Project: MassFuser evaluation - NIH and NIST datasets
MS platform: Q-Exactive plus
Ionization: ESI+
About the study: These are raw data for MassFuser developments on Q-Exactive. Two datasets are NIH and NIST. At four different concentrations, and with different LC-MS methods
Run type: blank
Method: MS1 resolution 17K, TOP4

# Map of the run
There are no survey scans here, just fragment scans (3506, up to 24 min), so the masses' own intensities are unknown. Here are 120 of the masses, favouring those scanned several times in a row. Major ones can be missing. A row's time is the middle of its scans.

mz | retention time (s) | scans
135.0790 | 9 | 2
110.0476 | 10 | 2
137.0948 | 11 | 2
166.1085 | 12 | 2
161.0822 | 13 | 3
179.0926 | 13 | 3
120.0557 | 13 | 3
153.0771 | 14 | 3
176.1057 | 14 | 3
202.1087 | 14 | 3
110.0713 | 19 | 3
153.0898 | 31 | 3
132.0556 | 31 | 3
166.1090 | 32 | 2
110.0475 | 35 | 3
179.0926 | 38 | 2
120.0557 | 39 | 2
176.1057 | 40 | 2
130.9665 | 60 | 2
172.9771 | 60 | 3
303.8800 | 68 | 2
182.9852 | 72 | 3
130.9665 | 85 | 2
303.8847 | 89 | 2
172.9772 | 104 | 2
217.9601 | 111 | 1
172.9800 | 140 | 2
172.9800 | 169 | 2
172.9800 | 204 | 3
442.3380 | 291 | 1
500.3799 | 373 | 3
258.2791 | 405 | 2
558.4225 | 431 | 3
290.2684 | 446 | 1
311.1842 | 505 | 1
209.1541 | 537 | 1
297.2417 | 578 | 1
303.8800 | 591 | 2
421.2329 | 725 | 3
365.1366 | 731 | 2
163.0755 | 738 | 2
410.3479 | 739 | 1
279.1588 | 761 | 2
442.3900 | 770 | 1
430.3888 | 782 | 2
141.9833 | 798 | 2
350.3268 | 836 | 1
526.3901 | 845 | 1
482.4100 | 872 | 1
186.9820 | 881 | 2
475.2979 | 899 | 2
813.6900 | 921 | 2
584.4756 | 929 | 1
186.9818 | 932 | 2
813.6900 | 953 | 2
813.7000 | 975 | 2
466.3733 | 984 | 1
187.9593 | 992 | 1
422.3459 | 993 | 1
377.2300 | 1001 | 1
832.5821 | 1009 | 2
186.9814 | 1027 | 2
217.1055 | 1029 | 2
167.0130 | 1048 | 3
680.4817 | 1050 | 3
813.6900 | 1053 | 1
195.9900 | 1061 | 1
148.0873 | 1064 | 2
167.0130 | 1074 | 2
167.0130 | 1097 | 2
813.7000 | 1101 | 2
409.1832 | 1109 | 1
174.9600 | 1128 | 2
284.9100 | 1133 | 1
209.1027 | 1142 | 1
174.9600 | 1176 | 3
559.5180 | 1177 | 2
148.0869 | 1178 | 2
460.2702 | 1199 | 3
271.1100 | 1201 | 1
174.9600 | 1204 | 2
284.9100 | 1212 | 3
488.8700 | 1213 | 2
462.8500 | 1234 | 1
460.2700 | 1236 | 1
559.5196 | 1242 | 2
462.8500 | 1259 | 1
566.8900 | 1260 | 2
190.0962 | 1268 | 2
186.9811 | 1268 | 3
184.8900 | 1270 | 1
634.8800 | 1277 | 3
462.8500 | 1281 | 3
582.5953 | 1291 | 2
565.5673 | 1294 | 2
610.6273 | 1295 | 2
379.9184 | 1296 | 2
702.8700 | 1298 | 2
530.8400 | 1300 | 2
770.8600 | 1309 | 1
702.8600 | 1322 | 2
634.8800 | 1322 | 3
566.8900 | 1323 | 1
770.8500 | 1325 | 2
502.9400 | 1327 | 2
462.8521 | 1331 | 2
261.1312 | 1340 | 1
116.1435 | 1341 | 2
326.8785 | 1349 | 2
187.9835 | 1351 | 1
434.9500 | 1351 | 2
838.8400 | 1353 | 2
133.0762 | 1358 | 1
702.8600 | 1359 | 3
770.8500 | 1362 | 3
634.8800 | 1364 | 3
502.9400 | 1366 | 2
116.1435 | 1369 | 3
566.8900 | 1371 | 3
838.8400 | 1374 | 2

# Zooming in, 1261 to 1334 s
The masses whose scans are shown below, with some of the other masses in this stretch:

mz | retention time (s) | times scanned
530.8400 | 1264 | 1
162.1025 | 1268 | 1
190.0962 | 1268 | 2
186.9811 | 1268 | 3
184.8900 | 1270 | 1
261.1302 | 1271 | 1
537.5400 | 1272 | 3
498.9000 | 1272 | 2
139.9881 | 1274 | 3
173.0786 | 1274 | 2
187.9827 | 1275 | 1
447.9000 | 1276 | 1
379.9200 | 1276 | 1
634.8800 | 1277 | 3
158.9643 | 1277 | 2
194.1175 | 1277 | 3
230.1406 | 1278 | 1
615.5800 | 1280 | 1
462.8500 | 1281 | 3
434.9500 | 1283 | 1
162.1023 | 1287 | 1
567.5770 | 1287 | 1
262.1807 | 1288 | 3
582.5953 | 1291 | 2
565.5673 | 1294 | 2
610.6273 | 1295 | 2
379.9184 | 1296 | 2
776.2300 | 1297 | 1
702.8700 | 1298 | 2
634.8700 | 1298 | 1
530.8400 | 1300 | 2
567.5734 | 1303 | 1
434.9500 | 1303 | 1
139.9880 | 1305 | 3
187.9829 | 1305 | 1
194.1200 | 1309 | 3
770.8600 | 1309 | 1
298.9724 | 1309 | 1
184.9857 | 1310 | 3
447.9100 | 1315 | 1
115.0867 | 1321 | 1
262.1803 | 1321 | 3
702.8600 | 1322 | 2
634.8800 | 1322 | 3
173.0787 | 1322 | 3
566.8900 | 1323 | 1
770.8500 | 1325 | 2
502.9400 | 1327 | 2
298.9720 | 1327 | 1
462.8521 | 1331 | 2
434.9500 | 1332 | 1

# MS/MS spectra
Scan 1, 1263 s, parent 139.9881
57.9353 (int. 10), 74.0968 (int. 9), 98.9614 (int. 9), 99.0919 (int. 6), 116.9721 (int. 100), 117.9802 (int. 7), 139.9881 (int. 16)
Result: Probably not a sample metabolite as such: nickel adduct ion, NiC4H6N2+. Estimated probability 0.60.

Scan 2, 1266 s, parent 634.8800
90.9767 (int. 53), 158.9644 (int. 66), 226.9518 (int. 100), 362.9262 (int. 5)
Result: Likely salt cluster ion. Estimated probability 0.80.

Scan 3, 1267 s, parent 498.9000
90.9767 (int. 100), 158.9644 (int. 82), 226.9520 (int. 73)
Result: Likely salt cluster ion. Estimated probability 0.96.

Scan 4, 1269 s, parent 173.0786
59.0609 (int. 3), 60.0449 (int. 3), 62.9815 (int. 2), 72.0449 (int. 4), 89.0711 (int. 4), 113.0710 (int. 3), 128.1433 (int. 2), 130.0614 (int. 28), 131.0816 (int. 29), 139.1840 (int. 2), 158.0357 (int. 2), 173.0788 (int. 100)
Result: No confident formula. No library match.

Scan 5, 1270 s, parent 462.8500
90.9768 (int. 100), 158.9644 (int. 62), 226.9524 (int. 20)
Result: Probably not a sample metabolite as such: salt cluster ion, C4H8O10Cl2Na6K+. Estimated probability 0.87.

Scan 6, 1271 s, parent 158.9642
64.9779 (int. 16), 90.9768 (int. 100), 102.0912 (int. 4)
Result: Likely salt cluster ion. Estimated probability 0.80.

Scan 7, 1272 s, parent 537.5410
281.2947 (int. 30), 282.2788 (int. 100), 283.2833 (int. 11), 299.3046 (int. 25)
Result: Tentatively N-[2-(hexadecanoylamino)ethyl]hexadecanamide, CCCCCCCCCCCCCCCC(=O)NCCNC(=O)CCCCCCCCCCCCCCC or a related isomer (C34H68N2O2, [M+H]+). Estimated probability 0.68. Class: Fatty Acyls.
Annotated peaks:
  281.2947 C18H37N2+
  282.2788 C18H36NO+
  299.3046 C18H39N2O+

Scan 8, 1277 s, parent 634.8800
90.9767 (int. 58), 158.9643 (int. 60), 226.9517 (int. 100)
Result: Likely salt cluster ion. Estimated probability 0.80.

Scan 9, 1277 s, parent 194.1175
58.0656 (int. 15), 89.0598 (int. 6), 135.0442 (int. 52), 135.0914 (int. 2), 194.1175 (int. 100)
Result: Tentatively (4-carboxyphenyl)methyl-trimethylazanium, C[N+](C)(C)Cc1ccc(C(=O)O)cc1 (C11H16NO2, [M]+). Estimated probability 0.56.
Structure candidates for C11H16NO2 [M]+, most likely first:
  (4-carboxyphenyl)methyl-trimethylazanium, C[N+](C)(C)Cc1ccc(C(=O)O)cc1, p=56%
  (3-carboxyphenyl)methyl-trimethylazanium, C[N+](C)(C)Cc1cccc(C(=O)O)c1, p=6%
  other, p=38%
Annotated peaks:
  58.0656 C3H8N+ (C8H8O2 lost)
  135.0442 C8H7O2+ (C3H9N lost)
  194.1175 C11H16NO2+ (precursor)

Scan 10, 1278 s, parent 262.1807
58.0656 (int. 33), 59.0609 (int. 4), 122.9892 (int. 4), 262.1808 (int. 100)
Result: Best ion formula, uncertain: C16H24NO2+. Estimated probability 0.61.
Structure candidates for C16H25NO3 [M+H-H2O]+, most likely first:
  Axomadol, COc1cccc(C2(O)CC(O)CCC2CN(C)C)c1, p=13%
  other, p=87%
Annotated peaks:
  58.0656 C3H8N+
  262.1808 C16H24NO2+ (precursor)

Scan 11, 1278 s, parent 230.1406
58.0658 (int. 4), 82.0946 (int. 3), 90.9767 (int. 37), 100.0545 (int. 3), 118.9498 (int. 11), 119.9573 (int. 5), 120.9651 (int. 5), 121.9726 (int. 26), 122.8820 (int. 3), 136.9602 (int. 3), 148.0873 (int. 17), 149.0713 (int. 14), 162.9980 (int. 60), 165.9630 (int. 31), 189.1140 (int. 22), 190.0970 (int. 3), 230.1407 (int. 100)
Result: Best ion formula, uncertain: C12H16N5+. The call may need more than this one scan.

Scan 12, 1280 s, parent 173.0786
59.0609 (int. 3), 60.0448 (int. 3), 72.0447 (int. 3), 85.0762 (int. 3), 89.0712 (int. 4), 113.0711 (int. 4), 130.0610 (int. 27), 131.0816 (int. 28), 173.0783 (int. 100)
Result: No confident formula. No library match.

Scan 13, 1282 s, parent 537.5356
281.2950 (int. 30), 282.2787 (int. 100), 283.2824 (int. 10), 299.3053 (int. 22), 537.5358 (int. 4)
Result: Tentatively N-[2-(hexadecanoylamino)ethyl]hexadecanamide, CCCCCCCCCCCCCCCC(=O)NCCNC(=O)CCCCCCCCCCCCCCC or a related isomer (C34H68N2O2, [M+H]+). Estimated probability 0.68. Class: Fatty Acyls.
Annotated peaks:
  281.2950 C18H37N2+
  282.2787 C18H36NO+
  299.3053 C18H39N2O+
  537.5358 C34H69N2O2+ (precursor)

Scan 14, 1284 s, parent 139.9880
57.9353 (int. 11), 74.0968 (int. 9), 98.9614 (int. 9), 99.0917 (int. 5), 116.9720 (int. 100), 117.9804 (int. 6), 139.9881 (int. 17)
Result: Probably not a sample metabolite as such: nickel adduct ion, NiC4H6N2+. Estimated probability 0.60.

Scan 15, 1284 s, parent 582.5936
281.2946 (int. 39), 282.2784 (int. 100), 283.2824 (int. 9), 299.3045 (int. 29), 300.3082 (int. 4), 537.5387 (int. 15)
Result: [M+NH4]+ of C36H72N2O2; probably N-[2-(hexadecanoylamino)ethyl]octadecanamide, CCCCCCCCCCCCCCCCCC(=O)NCCNC(=O)CCCCCCCCCCCCCCC or a near isomer. Estimated probability 0.71.
Annotated peaks:
  281.2946 C18H37N2+
  282.2784 C18H36NO+
  299.3045 C18H39N2O+
  537.5387 C34H69N2O2+ (C2H7N lost)

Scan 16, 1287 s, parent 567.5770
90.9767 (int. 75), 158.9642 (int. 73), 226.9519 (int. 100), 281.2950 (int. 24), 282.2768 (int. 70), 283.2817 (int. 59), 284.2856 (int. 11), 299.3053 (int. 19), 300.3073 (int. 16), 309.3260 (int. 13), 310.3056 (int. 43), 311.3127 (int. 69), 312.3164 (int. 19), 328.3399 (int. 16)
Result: Best ion formula, uncertain: C36H73N2O2+. The selected precursor is its M+2 isotope peak.

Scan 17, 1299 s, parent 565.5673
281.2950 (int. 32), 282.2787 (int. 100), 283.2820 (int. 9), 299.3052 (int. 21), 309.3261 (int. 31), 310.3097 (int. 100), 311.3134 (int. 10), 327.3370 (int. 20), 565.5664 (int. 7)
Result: This mass peaks at the same time as that of scan 15, and together they fit one molecule, C36H72N2O2, as [M+NH4]+ there and [M+H]+ here. [M+H]+ of C36H72N2O2; probably N-[2-(hexadecanoylamino)ethyl]octadecanamide, CCCCCCCCCCCCCCCCCC(=O)NCCNC(=O)CCCCCCCCCCCCCCC or a near isomer. Estimated probability 0.73. Class: Fatty Acyls.
Annotated peaks:
  281.2950 C18H37N2+
  282.2787 C18H36NO+
  299.3052 C18H39N2O+
  309.3261 C20H41N2+
  310.3097 C20H40NO+
  327.3370 C20H43N2O+
  565.5664 C36H73N2O2+ (precursor)

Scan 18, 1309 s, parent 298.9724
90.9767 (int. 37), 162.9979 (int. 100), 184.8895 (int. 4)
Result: Formula candidates: C6H13KO7PS+ 0.14. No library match.

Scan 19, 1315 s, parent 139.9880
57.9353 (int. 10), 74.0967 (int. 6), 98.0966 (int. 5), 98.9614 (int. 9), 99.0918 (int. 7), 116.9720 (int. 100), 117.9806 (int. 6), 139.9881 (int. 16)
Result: Probably not a sample metabolite as such: nickel adduct ion, NiC4H6N2+. Estimated probability 0.60.

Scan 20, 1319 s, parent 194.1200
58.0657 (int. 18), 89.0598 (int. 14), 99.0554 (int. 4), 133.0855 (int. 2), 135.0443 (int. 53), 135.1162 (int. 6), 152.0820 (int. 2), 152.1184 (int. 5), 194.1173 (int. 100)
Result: Ion C11H16NO2+, likely [M+H]+ of C11H15NO2; structure open. Estimated probability 0.82.
Annotated peaks:
  58.0657 C3H8N+ (C8H8O2 lost)
  135.0443 C8H7O2+ (C3H9N lost)
  135.1162 C10H15+ (CHNO2 lost)
  194.1173 C11H16NO2+ (precursor)

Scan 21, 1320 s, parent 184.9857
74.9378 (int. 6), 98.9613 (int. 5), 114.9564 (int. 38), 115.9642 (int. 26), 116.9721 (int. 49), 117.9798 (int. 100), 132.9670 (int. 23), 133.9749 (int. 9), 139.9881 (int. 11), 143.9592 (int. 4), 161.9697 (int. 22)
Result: Likely inorganic or metal-containing ion. Estimated probability 0.80.

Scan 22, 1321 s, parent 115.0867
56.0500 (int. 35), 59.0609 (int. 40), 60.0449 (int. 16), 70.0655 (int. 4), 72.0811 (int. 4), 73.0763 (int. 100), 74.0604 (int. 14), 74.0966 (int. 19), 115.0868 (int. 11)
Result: Ion C5H11N2O+, likely [M+H]+ of C5H10N2O; structure open. Estimated probability 0.89.
Structure candidates for C5H10N2O [M+H]+, most likely first:
  N-(1-aminopropylidene)acetamide, CCC(N)=NC(C)=O, p=12%
  N-ethanimidoyl-N-methylacetamide, CC(=N)N(C)C(C)=O, p=5%
  other, p=83%
Annotated peaks:
  56.0500 C3H6N+ (C2H5NO lost)
  59.0609 C2H7N2+ (C3H4O lost)
  60.0449 C2H6NO+ (C3H5N lost)
  70.0655 C4H8N+ (CH3NO lost)
  72.0811 C4H10N+ (HNCO lost)
  73.0763 C3H9N2+ (C2H2O lost)
  74.0604 C3H8NO+ (C2H3N lost)
  115.0868 C5H11N2O+ (precursor)

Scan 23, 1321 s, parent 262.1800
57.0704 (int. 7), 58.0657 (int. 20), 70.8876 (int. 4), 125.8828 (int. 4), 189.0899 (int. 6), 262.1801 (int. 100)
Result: Best ion formula, uncertain: C16H24NO2+. Estimated probability 0.83.
Annotated peaks:
  57.0704 C4H9+
  58.0657 C3H8N+
  189.0899 C12H13O2+ (C4H11N lost)
  262.1801 C16H24NO2+ (precursor)

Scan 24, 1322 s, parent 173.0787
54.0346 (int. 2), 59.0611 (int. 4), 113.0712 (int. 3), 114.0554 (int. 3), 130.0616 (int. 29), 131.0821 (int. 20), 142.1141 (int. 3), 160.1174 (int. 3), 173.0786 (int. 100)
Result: No confident formula. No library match.

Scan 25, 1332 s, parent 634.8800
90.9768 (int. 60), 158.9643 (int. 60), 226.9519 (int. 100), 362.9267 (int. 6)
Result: Likely salt cluster ion. Estimated probability 0.80.

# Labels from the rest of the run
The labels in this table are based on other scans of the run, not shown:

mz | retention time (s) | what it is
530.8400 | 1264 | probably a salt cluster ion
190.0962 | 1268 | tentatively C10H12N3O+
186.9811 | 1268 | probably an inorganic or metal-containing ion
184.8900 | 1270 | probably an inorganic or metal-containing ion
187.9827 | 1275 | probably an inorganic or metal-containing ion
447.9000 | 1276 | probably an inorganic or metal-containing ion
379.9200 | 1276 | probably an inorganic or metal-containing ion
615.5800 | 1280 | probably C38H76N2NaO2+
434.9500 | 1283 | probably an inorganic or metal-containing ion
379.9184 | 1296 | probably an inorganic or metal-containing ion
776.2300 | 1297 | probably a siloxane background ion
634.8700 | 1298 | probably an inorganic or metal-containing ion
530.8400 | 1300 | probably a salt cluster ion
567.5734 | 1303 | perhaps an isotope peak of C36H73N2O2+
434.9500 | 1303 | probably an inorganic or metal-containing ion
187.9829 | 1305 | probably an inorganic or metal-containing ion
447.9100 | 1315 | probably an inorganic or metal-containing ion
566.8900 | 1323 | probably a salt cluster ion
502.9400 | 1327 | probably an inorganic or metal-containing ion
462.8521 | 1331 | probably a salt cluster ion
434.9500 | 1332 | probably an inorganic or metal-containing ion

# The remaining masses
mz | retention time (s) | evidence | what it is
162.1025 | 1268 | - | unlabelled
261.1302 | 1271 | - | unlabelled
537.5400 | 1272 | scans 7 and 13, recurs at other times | tentatively N-[2-(hexadecanoylamino)ethyl]hexadecanamide or an isomer, C34H68N2O2 [M+H]+, usually a lab contaminant (perhaps background, or a peak's tail)
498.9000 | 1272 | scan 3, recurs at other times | probably a salt cluster ion (perhaps background, or a peak's tail)
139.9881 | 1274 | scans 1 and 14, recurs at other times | probably a nickel adduct ion (perhaps background, or a peak's tail)
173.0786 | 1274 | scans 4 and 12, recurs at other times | unlabelled (perhaps background, or a peak's tail)
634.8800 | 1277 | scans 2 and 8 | probably a salt cluster ion
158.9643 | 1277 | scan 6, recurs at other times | probably a salt cluster ion (perhaps background, or a peak's tail)
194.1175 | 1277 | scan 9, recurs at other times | tentatively (4-carboxyphenyl)methyl-trimethylazanium, C11H16NO2 [M]+, usually a lab contaminant (perhaps background, or a peak's tail)
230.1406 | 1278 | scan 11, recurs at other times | tentatively C12H16N5+ (perhaps background, or a peak's tail)
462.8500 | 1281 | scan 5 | probably a salt cluster ion
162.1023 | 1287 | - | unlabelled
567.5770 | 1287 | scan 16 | perhaps an isotope peak of C36H73N2O2+
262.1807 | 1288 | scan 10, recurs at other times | tentatively C16H24NO2+ (perhaps background, or a peak's tail)
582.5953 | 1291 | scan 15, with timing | probably [M+NH4]+ of the molecule that gives 565.5673 (likely N-[2-(hexadecanoylamino)ethyl]octadecanamide or an isomer), usually a lab contaminant
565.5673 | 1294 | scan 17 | likely N-[2-(hexadecanoylamino)ethyl]octadecanamide or an isomer, C36H72N2O2 [M+H]+, usually a lab contaminant
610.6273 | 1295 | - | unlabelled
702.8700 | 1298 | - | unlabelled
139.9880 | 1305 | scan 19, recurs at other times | probably a nickel adduct ion (perhaps background, or a peak's tail)
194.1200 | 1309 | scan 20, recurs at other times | probably C11H15NO2 [M+H]+ (perhaps background, or a peak's tail)
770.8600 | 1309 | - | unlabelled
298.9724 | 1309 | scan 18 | unlabelled
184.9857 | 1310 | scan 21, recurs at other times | probably an inorganic or metal-containing ion (perhaps background, or a peak's tail)
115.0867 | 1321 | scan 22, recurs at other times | probably C5H10N2O [M+H]+ (perhaps background, or a peak's tail)
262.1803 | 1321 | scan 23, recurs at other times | tentatively C16H24NO2+ (perhaps background, or a peak's tail)
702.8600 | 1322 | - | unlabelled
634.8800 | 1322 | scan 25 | probably a salt cluster ion
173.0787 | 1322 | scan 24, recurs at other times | unlabelled (perhaps background, or a peak's tail)
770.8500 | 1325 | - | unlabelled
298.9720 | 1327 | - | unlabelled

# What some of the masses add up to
- At 1294 s, 2 masses probably come from one molecule, likely N-[2-(hexadecanoylamino)ethyl]octadecanamide or an isomer (C36H72N2O2), usually a lab contaminant: 565.5673 [M+H]+ and 582.5953 [M+NH4]+.